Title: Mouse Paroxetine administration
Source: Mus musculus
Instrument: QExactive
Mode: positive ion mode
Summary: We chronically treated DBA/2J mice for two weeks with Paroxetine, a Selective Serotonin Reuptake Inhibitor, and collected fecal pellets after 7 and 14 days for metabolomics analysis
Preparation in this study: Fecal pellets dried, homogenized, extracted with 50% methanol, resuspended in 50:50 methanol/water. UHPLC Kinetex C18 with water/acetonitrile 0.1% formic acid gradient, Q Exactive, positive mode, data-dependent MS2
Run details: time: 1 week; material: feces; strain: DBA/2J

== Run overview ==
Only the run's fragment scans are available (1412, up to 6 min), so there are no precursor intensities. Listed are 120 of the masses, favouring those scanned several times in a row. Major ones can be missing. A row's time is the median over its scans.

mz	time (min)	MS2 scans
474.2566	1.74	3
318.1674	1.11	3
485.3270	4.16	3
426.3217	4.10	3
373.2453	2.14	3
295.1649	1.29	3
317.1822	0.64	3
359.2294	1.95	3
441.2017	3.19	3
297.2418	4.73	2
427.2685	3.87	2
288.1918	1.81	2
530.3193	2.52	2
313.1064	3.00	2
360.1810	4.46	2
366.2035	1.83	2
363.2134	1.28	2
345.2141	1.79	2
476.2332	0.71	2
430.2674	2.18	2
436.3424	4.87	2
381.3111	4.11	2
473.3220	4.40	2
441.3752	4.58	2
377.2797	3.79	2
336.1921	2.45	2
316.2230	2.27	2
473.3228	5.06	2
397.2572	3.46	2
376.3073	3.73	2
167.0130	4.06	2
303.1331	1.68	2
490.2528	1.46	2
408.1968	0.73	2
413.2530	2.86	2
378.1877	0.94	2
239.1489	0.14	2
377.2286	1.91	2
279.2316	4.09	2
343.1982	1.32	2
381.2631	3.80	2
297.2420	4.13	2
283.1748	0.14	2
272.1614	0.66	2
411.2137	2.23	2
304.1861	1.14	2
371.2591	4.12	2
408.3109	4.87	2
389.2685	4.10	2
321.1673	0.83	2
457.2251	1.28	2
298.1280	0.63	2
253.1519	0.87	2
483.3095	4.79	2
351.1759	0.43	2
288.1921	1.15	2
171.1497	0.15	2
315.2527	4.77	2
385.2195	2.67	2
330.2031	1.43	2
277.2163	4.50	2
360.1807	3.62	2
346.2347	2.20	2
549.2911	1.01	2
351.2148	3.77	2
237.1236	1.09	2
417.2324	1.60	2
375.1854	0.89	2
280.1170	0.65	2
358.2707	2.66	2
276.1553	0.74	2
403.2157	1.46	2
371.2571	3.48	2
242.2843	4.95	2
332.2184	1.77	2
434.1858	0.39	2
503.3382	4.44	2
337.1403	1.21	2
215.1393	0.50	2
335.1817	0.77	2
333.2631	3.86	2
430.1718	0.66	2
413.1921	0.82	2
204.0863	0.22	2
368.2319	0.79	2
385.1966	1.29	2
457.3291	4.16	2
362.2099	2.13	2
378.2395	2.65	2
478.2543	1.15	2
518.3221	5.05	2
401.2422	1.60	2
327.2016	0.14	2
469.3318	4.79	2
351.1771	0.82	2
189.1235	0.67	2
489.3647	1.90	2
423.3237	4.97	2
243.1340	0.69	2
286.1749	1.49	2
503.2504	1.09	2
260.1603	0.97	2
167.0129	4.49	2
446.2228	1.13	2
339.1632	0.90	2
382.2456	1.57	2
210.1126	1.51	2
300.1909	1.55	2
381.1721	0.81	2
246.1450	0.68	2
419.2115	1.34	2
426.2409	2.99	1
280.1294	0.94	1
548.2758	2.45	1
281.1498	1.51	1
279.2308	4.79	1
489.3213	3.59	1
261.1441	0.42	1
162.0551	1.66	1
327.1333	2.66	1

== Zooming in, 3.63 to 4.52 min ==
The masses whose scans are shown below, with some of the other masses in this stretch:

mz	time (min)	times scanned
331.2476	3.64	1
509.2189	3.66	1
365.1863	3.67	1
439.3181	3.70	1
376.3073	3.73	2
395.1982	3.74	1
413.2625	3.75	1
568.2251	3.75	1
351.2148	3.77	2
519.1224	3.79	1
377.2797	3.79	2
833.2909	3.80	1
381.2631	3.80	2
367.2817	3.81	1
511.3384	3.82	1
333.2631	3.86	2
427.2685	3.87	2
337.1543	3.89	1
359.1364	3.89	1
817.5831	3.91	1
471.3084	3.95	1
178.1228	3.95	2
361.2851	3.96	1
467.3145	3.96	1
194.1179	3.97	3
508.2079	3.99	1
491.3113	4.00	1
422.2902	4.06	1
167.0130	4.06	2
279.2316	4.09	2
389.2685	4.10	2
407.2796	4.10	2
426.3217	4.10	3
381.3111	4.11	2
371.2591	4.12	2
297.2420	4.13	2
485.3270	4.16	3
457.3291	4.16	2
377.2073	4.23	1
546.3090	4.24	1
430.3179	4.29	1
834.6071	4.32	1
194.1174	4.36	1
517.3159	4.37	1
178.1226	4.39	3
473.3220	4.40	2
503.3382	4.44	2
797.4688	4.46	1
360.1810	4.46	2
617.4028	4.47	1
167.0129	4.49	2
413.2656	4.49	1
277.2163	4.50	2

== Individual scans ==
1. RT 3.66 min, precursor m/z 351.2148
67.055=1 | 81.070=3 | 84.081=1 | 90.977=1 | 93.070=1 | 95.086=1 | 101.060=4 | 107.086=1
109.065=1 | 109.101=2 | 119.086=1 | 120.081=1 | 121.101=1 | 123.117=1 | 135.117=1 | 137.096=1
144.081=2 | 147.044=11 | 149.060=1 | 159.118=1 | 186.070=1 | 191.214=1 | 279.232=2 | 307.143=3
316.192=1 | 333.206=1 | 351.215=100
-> Ion formula probably C20H31O5+. A better scan would help confirm this.
Fragment ions: 351.215 C20H31O5+ (precursor); 333.206 C20H29O4+ (H2O lost); 279.232 C18H31O2+ (C2O3 lost); 149.060 C9H9O2+; 147.044 C9H7O2+; 137.096 C9H13O+; 135.117 C10H15+; 123.117 C9H15+; 121.101 C9H13+; 119.086 C9H11+; 109.101 C8H13+; 109.065 C7H9O+; 107.086 C8H11+; 101.060 C5H9O2+; 95.086 C7H11+; 93.070 C7H9+; 81.070 C6H9+; 67.055 C5H7+

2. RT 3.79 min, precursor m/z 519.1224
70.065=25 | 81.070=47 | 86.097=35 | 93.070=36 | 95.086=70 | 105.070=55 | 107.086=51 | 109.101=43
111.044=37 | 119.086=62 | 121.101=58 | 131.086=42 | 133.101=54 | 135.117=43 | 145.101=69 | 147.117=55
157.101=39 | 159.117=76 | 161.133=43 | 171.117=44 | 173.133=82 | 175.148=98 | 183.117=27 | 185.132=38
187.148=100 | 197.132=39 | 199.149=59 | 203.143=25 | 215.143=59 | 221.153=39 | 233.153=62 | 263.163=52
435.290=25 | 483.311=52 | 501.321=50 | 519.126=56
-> By mass alone: 173.133 C13H17+, 171.117 C13H15+, 161.133 C12H17+, 159.117 C12H15+, 157.101 C12H13+, 147.117 C11H15+, 145.101 C11H13+, 135.117 C10H15+, 133.101 C10H13+, 131.086 C10H11+, 121.101 C9H13+, 119.086 C9H11+, 109.101 C8H13+, 107.086 C8H11+, 105.070 C8H9+, 95.086 C7H11+, 93.070 C7H9+, 86.097 C5H12N+, 81.070 C6H9+, 70.065 C4H8N+. Possible markers: 86.097 (leucine or isoleucine immonium), 70.065 (proline immonium). No confident formula. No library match.

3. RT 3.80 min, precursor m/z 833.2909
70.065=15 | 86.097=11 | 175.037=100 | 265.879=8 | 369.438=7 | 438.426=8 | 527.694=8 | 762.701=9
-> By mass alone: 86.097 C5H12N+, 70.065 C4H8N+. No confident formula. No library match.

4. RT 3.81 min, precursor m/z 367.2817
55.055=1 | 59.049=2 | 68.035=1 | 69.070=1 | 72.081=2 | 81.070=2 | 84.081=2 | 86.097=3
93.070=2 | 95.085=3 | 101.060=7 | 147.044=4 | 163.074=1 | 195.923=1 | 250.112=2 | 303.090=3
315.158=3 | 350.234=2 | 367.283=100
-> By mass alone: 95.085 C7H11+, 93.070 C7H9+, 86.097 C5H12N+, 84.081 C5H10N+, 81.070 C6H9+, 72.081 C4H10N+, 69.070 C5H9+, 59.049 C3H7O+, 55.055 C4H7+. Possible markers: 86.097 (leucine or isoleucine immonium), 84.081 (lysine or pipecolate immonium). No confident formula. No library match.

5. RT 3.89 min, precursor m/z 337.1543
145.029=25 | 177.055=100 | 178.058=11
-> [M+H]+ of C20H20N2O3, probably COc1cc(C=CC(=O)NCCc2c[nH]c3ccccc23)ccc1O.
Candidates for C20H20N2O3 [M+H]+, with the chance of each: COc1cc(C=CC(=O)NCCc2c[nH]c3ccccc23)ccc1O (76%); none of these (24%)
Fragment ions: 177.055 C10H9O3+ feruloyl acylium; 145.029 C9H5O2+ (C11H16N2O lost)

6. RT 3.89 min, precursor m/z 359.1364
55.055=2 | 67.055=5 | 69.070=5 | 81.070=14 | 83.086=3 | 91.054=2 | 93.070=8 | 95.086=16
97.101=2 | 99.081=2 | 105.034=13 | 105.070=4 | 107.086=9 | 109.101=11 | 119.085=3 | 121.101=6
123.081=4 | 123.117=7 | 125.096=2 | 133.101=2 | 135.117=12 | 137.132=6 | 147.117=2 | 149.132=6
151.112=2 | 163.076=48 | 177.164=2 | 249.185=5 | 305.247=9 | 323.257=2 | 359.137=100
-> Appears at about the same time as scan 5, and together they fit one molecule, C20H20N2O3, as [M+H]+ there and [M+Na]+ here. [M+Na]+ of C20H20N2O3, probably COc1cc(C=CC(=O)NCCc2c[nH]c3ccccc23)ccc1O. Another ion of the same compound would help confirm this.
Fragment ions: 359.137 C20H20N2NaO3+ (precursor); 163.076 C10H11O2+ (C10H9N2NaO lost); 151.112 C10H15O+; 147.117 C11H15+; 135.117 C10H15+; 133.101 C10H13+; 125.096 C8H13O+; 123.117 C9H15+; 123.081 C8H11O+; 121.101 C9H13+; 119.085 C9H11+; 109.101 C8H13+; 107.086 C8H11+; 105.070 C8H9+; 105.034 C7H5O+; 99.081 C6H11O+; 97.101 C7H13+; 95.086 C7H11+; 93.070 C7H9+; 91.054 C7H7+ benzyl/tropylium; 83.086 C6H11+; 81.070 C6H9+; 69.070 C5H9+; 67.055 C5H7+; 55.055 C4H7+

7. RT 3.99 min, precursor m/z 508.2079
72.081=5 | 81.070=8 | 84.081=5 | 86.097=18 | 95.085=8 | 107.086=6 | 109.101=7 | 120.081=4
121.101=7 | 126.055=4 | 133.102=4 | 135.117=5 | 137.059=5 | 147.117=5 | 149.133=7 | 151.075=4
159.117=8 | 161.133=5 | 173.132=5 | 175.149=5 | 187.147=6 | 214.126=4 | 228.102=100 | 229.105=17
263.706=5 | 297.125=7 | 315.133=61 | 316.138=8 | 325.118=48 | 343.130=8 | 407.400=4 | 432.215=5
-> Ion formula probably C27H30N3O7+.
Fragment ions: 343.130 C18H19N2O5+ (C9H11NO2 lost); 325.118 C18H17N2O4+ (C9H13NO3 lost); 315.133 C17H19N2O4+ (C10H11NO3 lost); 297.125 C17H17N2O3+; 228.102 C14H14NO2+; 187.147 C14H19+; 175.149 C13H19+; 173.132 C13H17+; 161.133 C12H17+; 159.117 C12H15+; 151.075 C9H11O2+; 149.133 C11H17+; 147.117 C11H15+; 137.059 C8H9O2+; 135.117 C10H15+; 133.102 C10H13+; 126.055 C6H8NO2+; 121.101 C9H13+; 109.101 C8H13+; 107.086 C8H11+; 95.085 C7H11+; 86.097 C5H12N+; 84.081 C5H10N+; 81.070 C6H9+; 72.081 C4H10N+

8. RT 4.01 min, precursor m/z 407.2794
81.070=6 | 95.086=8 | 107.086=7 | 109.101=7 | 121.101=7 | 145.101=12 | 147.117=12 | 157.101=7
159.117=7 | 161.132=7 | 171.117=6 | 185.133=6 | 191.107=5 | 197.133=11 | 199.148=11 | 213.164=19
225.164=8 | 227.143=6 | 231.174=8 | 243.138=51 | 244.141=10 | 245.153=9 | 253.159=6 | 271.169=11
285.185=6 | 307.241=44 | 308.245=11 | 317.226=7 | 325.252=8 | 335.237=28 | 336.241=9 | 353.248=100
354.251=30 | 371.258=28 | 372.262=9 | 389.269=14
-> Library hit: 3-alpha-7-beta-12-keto; C24H38O5; [M+H]+; O=C(O)CCC(C)C1CCC2C3C(O)CC4CC(O)CCC4(C)C3CC(=O)C12C.
Fragment ions: 389.269 C24H37O4+ (H2O lost); 371.258 C24H35O3+ (2 H2O lost); 353.248 C24H33O2+ (3 H2O lost); 335.237 C24H31O+; 325.252 C23H33O+; 317.226 C24H29+; 307.241 C23H31+; 245.153 C16H21O2+ (C8H18O3 lost); 231.174 C16H23O+ (C8H16O4 lost); 213.164 C16H21+ (C8H18O5 lost); 199.148 C15H19+; 197.133 C15H17+; 191.107 C12H15O2+; 185.133 C14H17+; 171.117 C13H15+; 161.132 C12H17+; 159.117 C12H15+; 157.101 C12H13+; 147.117 C11H15+; 145.101 C11H13+; 121.101 C9H13+; 109.101 C8H13+; 107.086 C8H11+; 95.086 C7H11+; 81.070 C6H9+

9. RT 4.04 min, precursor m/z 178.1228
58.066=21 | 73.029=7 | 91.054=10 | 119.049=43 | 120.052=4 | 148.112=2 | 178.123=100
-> Composition C11H16NO+; not identified further. Likely class: Benzene and substituted derivatives.
Candidates for C11H16NO [M]+, with the chance of each: (3-formylphenyl)methyl-trimethylazanium, C[N+](C)(C)Cc1cccc(C=O)c1 (34%); (2-formylphenyl)methyl-trimethylazanium, C[N+](C)(C)Cc1ccccc1C=O (27%); trimethyl(phenacyl)azanium, C[N+](C)(C)CC(=O)c1ccccc1 (16%); (4-formylphenyl)methyl-trimethylazanium, C[N+](C)(C)Cc1ccc(C=O)cc1 (4%); none of these (19%)
Fragment ions: 178.123 C11H16NO+ (precursor); 148.112 C10H14N+ (CH2O lost); 119.049 C8H7O+ (C3H9N lost); 91.054 C7H7+ (C4H9NO lost); 58.066 C3H8N+ (C8H8O lost)

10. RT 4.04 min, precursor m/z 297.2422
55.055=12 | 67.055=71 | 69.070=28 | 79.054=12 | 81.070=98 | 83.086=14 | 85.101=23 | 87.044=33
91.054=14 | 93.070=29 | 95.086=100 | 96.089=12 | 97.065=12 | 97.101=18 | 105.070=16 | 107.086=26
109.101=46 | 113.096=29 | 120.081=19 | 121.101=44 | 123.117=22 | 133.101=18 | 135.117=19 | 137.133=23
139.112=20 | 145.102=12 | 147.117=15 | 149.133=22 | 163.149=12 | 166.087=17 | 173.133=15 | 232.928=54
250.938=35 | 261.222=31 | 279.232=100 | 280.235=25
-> Tentative: FA 18:2;O (C18H32O3, [M+H]+). Compound class: fatty acid.
Fragment ions: 279.232 C18H31O2+ (H2O lost); 261.222 C18H29O+ (2 H2O lost); 163.149 C12H19+ (C6H14O3 lost); 149.133 C11H17+ (C7H16O3 lost); 147.117 C11H15+; 145.102 C11H13+; 139.112 C9H15O+ (C9H18O2 lost); 137.133 C10H17+ (C8H16O3 lost); 135.117 C10H15+ (C8H18O3 lost); 133.101 C10H13+; 123.117 C9H15+ (C9H18O3 lost); 121.101 C9H13+ (C9H20O3 lost); 109.101 C8H13+ (C10H20O3 lost); 107.086 C8H11+ (C10H22O3 lost); 105.070 C8H9+; 97.101 C7H13+; 97.065 C6H9O+; 95.086 C7H11+; 93.070 C7H9+; 91.054 C7H7+; 85.101 C6H13+; 83.086 C6H11+; 81.070 C6H9+; 79.054 C6H7+; 69.070 C5H9+; 67.055 C5H7+; 55.055 C4H7+

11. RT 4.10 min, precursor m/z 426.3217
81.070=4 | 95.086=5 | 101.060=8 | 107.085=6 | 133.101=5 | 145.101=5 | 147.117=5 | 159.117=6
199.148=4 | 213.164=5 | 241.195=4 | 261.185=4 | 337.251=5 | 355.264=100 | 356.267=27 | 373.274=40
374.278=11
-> cholic acid, C24H40O5, [M+NH4]+, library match (level 2). SMILES CC(CCC(=O)O)C1CCC2C3C(O)CC4CC(O)CCC4(C)C3CC(O)C12C. Belongs to Steroids and steroid derivatives.
Fragment ions: 373.274 C24H37O3+ (2 H2O + NH3 lost); 355.264 C24H35O2+; 337.251 C24H33O+; 213.164 C16H21+; 199.148 C15H19+; 159.117 C12H15+; 147.117 C11H15+; 145.101 C11H13+; 133.101 C10H13+; 107.085 C8H11+; 101.060 C5H9O2+ (piece *C(C)CCC(=O)O); 95.086 C7H11+; 81.070 C6H9+

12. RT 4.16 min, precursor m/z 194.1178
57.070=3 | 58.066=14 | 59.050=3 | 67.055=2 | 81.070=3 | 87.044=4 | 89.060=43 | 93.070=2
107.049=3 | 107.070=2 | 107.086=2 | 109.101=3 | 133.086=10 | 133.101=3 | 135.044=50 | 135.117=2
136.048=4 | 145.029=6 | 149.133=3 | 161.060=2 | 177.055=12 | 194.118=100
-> Composition C11H16NO2+; not identified further.
Candidates for C11H16NO2 [M]+, with the chance of each: (4-carboxyphenyl)methyl-trimethylazanium, C[N+](C)(C)Cc1ccc(C(=O)O)cc1 (15%); none of these (85%)
Fragment ions: 194.118 C11H16NO2+ (precursor); 135.117 C10H15+ (CHNO2 lost); 135.044 C8H7O2+ (C3H9N lost); 133.101 C10H13+ (CH3NO2 lost); 109.101 C8H13+ (C3H3NO2 lost); 107.086 C8H11+ (C3H5NO2 lost); 107.049 C7H7O+ (C4H9NO lost); 93.070 C7H9+ (C4H7NO2 lost); 87.044 C4H7O2+ (C7H9N lost); 81.070 C6H9+ (C5H7NO2 lost); 67.055 C5H7+ (C6H9NO2 lost); 59.050 C3H7O+ (C8H9NO lost); 58.066 C3H8N+ (C8H8O2 lost); 57.070 C4H9+ (C7H7NO2 lost)

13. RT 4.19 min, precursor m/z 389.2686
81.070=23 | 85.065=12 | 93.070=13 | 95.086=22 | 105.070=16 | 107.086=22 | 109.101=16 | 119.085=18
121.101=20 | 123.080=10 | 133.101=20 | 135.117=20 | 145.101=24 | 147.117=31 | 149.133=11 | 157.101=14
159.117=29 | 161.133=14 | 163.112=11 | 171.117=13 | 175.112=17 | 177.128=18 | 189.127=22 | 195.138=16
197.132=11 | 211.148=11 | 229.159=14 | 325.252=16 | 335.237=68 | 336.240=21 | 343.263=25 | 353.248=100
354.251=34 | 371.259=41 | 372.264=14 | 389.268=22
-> Comes out with scan 8, and the two masses fit one molecule, C24H38O5, as [M+H]+ there and [M+H-H2O]+ here. So this ion is probably C24H37O4+.
Fragment ions: 389.268 C24H37O4+ (precursor); 371.259 C24H35O3+ (H2O lost); 353.248 C24H33O2+ (2 H2O lost); 343.263 C23H35O2+ (CH2O2 lost); 335.237 C24H31O+ (3 H2O lost); 325.252 C23H33O+ (CH2O2 + H2O lost); 229.159 C16H21O+ (C8H16O3 lost); 211.148 C16H19+ (C8H18O4 lost); 197.132 C15H17+ (C9H20O4 lost); 195.138 C12H19O2+ (C12H18O2 lost); 189.127 C13H17O+; 177.128 C12H17O+; 175.112 C12H15O+; 171.117 C13H15+; 163.112 C11H15O+; 161.133 C12H17+; 159.117 C12H15+; 157.101 C12H13+; 149.133 C11H17+; 147.117 C11H15+; 145.101 C11H13+; 135.117 C10H15+; 133.101 C10H13+; 123.080 C8H11O+; 121.101 C9H13+; 119.085 C9H11+; 109.101 C8H13+; 107.086 C8H11+; 105.070 C8H9+; 95.086 C7H11+; 93.070 C7H9+; 85.065 C5H9O+; 81.070 C6H9+

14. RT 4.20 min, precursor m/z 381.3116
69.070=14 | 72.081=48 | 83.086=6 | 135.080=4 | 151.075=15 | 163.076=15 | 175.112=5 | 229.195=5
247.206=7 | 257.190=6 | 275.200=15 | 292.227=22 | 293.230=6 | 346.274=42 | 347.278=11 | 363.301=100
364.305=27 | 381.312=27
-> C22H41N2O3+; most likely C22H40N2O3 as [M+H]+. No structure assigned.
Fragment ions: 381.312 C22H41N2O3+ (precursor); 363.301 C22H39N2O2+ (H2O lost); 346.274 C22H36NO2+ (H2O + NH3 lost); 292.227 C18H30NO2+ (C4H11NO lost); 247.206 C17H27O+ (C5H14N2O2 lost); 175.112 C12H15O+; 163.076 C10H11O2+; 151.075 C9H11O2+; 135.080 C9H11O+; 83.086 C6H11+; 72.081 C4H10N+; 69.070 C5H9+

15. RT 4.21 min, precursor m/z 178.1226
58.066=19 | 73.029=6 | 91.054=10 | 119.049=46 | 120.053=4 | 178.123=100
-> Composition C11H16NO+; not identified further. Likely class: Benzene and substituted derivatives.
Candidates for C11H16NO [M]+, with the chance of each: (3-formylphenyl)methyl-trimethylazanium, C[N+](C)(C)Cc1cccc(C=O)c1 (34%); (2-formylphenyl)methyl-trimethylazanium, C[N+](C)(C)Cc1ccccc1C=O (27%); trimethyl(phenacyl)azanium, C[N+](C)(C)CC(=O)c1ccccc1 (16%); (4-formylphenyl)methyl-trimethylazanium, C[N+](C)(C)Cc1ccc(C=O)cc1 (4%); none of these (19%)
Fragment ions: 178.123 C11H16NO+ (precursor); 119.049 C8H7O+ (C3H9N lost); 91.054 C7H7+ (C4H9NO lost); 58.066 C3H8N+ (C8H8O lost)

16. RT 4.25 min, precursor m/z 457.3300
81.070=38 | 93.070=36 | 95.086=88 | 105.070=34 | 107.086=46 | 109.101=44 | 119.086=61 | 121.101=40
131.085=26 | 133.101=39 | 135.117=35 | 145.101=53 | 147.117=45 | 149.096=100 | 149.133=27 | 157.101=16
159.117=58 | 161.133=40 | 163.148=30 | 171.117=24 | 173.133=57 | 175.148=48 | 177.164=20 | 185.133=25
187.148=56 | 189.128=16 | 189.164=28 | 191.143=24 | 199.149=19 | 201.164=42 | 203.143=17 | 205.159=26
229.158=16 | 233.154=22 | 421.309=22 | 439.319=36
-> Level 3: related to the [M+H-H2O]+ ion of Asiatic Acid, CC1CCC2(C(=O)O)CCC3(C)C(=CCC4C5(C)CC(O)C(O)C(C)(CO)C5CCC43C)C2C1C, with -CH2 (-14.0157 Da). Ion formula C29H45O4+. The link is tentative.
Fragment ions: 439.319 C29H43O3+ (H2O lost); 421.309 C29H41O2+ (2 H2O lost); 233.154 C15H21O2+; 205.159 C14H21O+; 201.164 C15H21+; 199.149 C15H19+; 191.143 C13H19O+; 189.164 C14H21+; 187.148 C14H19+; 185.133 C14H17+; 177.164 C13H21+; 175.148 C13H19+; 173.133 C13H17+; 171.117 C13H15+; 163.148 C12H19+; 161.133 C12H17+; 159.117 C12H15+; 157.101 C12H13+; 149.133 C11H17+; 147.117 C11H15+; 145.101 C11H13+; 135.117 C10H15+; 133.101 C10H13+; 131.085 C10H11+; 121.101 C9H13+; 119.086 C9H11+; 109.101 C8H13+; 107.086 C8H11+; 105.070 C8H9+; 95.086 C7H11+; 93.070 C7H9+; 81.070 C6H9+

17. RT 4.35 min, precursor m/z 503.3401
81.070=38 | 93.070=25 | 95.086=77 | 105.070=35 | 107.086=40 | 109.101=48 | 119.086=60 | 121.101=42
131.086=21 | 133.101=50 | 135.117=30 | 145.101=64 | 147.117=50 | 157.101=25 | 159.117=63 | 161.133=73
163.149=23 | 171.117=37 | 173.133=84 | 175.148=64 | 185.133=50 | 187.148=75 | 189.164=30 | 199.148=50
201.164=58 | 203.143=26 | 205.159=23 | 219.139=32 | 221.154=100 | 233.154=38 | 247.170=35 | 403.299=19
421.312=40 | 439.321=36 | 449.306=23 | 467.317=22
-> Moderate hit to ilexgeninA, CC1CCC2(C(=O)O)CCC3(C)C(=CCC4C5(C)CCC(O)C(C)(C(=O)O)C5CCC43C)C2C1(C)O; C30H46O6 as [M+H]+. The formula is firmer than the structure. Class: Prenol lipids.
Fragment ions: 467.317 C30H43O4+ (2 H2O lost); 439.321 C29H43O3+ (CH2O2 + H2O lost); 421.312 C29H41O2+; 247.170 C16H23O2+; 221.154 C14H21O2+; 219.139 C14H19O2+; 201.164 C15H21+; 199.148 C15H19+; 189.164 C14H21+; 187.148 C14H19+; 185.133 C14H17+; 175.148 C13H19+; 173.133 C13H17+; 171.117 C13H15+; 163.149 C12H19+; 161.133 C12H17+; 159.117 C12H15+; 157.101 C12H13+; 147.117 C11H15+; 145.101 C11H13+; 135.117 C10H15+; 133.101 C10H13+; 131.086 C10H11+; 121.101 C9H13+; 119.086 C9H11+; 109.101 C8H13+; 107.086 C8H11+; 105.070 C8H9+; 95.086 C7H11+; 93.070 C7H9+; 81.070 C6H9+

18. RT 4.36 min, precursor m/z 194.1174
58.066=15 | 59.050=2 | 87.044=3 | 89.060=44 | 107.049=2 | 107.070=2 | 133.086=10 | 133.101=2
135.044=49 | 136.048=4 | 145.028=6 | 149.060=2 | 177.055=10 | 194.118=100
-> Composition C11H16NO2+; not identified further.
Candidates for C11H16NO2 [M]+, with the chance of each: (4-carboxyphenyl)methyl-trimethylazanium, C[N+](C)(C)Cc1ccc(C(=O)O)cc1 (15%); none of these (85%)
Fragment ions: 194.118 C11H16NO2+ (precursor); 149.060 C9H9O2+ (C2H7N lost); 135.044 C8H7O2+ (C3H9N lost); 133.101 C10H13+ (CH3NO2 lost); 107.049 C7H7O+ (C4H9NO lost); 87.044 C4H7O2+ (C7H9N lost); 59.050 C3H7O+ (C8H9NO lost); 58.066 C3H8N+ (C8H8O2 lost)

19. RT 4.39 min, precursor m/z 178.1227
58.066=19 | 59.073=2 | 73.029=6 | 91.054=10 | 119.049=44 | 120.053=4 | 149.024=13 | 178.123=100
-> Composition C11H16NO+; not identified further.
Candidates for C11H16NO [M]+, with the chance of each: (3-formylphenyl)methyl-trimethylazanium, C[N+](C)(C)Cc1cccc(C=O)c1 (34%); (2-formylphenyl)methyl-trimethylazanium, C[N+](C)(C)Cc1ccccc1C=O (27%); trimethyl(phenacyl)azanium, C[N+](C)(C)CC(=O)c1ccccc1 (16%); (4-formylphenyl)methyl-trimethylazanium, C[N+](C)(C)Cc1ccc(C=O)cc1 (4%); none of these (19%)
Fragment ions: 178.123 C11H16NO+ (precursor); 119.049 C8H7O+ (C3H9N lost); 91.054 C7H7+ (C4H9NO lost); 58.066 C3H8N+ (C8H8O lost)

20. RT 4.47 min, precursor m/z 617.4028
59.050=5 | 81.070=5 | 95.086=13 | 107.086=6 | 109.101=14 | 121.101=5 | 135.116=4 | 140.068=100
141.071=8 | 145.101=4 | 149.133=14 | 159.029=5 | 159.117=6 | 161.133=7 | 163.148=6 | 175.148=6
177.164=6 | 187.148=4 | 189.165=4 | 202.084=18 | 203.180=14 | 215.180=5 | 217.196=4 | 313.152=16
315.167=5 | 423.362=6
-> Composition C36H57O8+; not identified further. A better scan would help confirm this. Some main peaks are unassigned, so the spectrum may be mixed.

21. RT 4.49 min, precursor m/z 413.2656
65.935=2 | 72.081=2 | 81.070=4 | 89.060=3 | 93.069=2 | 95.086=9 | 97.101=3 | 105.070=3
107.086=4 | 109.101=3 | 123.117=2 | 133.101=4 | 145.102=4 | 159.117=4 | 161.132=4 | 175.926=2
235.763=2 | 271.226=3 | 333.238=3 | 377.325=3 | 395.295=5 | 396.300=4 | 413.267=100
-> C24H38NaO4+; most likely C24H38O4 as [M+Na]+. No structure assigned.
Candidates for C24H38O4 [M+Na]+, with the chance of each: 3a,7k-chenodeoxy-cholic-acid, CC(CCC(=O)O)C1CCC2C3C(=O)CC4CC(O)CCC4(C)C3CCC12C (8%); 3beta,6beta-Dihydroxychol-4-en-24-oic Acid, CC(CCC(=O)O)C1CCC2C3CC(O)C4=CC(O)CCC4(C)C3CCC12C (4%); none of these (88%)
Fragment ions: 413.267 C24H38NaO4+ (precursor); 271.226 C16H31O3+ (C8H7NaO lost); 161.132 C12H17+; 159.117 C12H15+; 145.102 C11H13+; 133.101 C10H13+; 123.117 C9H15+; 109.101 C8H13+; 107.086 C8H11+; 105.070 C8H9+; 97.101 C7H13+; 95.086 C7H11+; 93.069 C7H9+; 81.070 C6H9+

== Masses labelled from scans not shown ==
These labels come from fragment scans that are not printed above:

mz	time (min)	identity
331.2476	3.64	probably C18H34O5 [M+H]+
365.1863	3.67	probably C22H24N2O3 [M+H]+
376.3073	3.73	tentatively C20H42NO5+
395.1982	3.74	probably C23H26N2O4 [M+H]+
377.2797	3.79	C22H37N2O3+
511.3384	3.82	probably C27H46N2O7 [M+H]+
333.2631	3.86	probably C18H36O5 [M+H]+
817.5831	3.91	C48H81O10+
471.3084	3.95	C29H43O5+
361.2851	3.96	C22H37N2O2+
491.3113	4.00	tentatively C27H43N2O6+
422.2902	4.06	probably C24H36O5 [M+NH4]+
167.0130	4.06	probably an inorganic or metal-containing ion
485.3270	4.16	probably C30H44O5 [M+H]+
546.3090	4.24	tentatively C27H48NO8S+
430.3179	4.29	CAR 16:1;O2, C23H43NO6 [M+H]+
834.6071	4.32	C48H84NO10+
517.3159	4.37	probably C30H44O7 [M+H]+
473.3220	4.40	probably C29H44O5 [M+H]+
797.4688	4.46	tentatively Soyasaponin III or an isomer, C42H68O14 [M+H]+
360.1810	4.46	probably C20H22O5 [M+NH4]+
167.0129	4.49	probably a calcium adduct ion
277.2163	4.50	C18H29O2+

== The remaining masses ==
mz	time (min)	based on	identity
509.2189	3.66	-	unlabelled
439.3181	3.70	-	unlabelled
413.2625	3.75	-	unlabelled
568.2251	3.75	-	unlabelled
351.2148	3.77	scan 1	tentatively C20H31O5+
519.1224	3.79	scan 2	unlabelled
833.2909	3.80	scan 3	unlabelled
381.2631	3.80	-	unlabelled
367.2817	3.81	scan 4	unlabelled
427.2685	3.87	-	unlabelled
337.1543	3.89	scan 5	likely COc1cc(C=CC(=O)NCCc2c[nH]c3ccccc23)ccc1O, C20H20N2O3 [M+H]+
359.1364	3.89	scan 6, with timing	probably [M+Na]+ of the molecule that gives 337.1543 (likely COc1cc(C=CC(=O)NCCc2c[nH]c3ccccc23)ccc1O)
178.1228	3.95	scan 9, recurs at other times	C11H16NO+ (perhaps background, or a peak's tail)
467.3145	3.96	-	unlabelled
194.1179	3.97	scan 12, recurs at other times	C11H16NO2+ (perhaps background, or a peak's tail)
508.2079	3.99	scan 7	tentatively C27H30N3O7+
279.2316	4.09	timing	probably [M+H-H2O]+ of the molecule that gives 297.2420 (tentatively FA 18:2;O or an isomer)
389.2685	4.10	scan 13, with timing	probably [M+H-H2O]+ of the molecule that gives 407.2796 (putatively 3-alpha-7-beta-12-keto)
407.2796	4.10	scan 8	putatively 3-alpha-7-beta-12-keto, C24H38O5 [M+H]+
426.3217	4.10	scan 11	putatively cholic acid, C24H40O5 [M+NH4]+
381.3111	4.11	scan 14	probably C22H40N2O3 [M+H]+
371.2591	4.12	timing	probably [M+H-2H2O]+ of the molecule that gives 407.2796 (putatively 3-alpha-7-beta-12-keto)
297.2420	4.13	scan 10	tentatively FA 18:2;O or an isomer, C18H32O3 [M+H]+
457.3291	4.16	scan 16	C29H45O4+
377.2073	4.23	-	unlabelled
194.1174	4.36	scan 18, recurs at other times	C11H16NO2+ (perhaps background, or a peak's tail)
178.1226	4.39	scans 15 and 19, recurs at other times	C11H16NO+ (perhaps background, or a peak's tail)
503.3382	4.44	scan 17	tentatively ilexgeninA or an isomer, C30H46O6 [M+H]+
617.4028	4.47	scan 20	probably C36H57O8+ (the spectrum may be mixed)
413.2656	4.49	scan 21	probably C24H38O4 [M+Na]+

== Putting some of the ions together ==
- At 3.89 min, 2 masses probably come from one molecule, likely COc1cc(C=CC(=O)NCCc2c[nH]c3ccccc23)ccc1O (C20H20N2O3): 337.1543 [M+H]+ and 359.1364 [M+Na]+.
- At 4.10 min, 3 masses probably come from one molecule, putatively 3-alpha-7-beta-12-keto (C24H38O5): 407.2796 [M+H]+, 389.2685 [M+H-H2O]+ and 371.2591 [M+H-2H2O]+.
- At 4.13 min, 2 masses probably come from one molecule, tentatively FA 18:2;O or an isomer (C18H32O3): 297.2420 [M+H]+ and 279.2316 [M+H-H2O]+.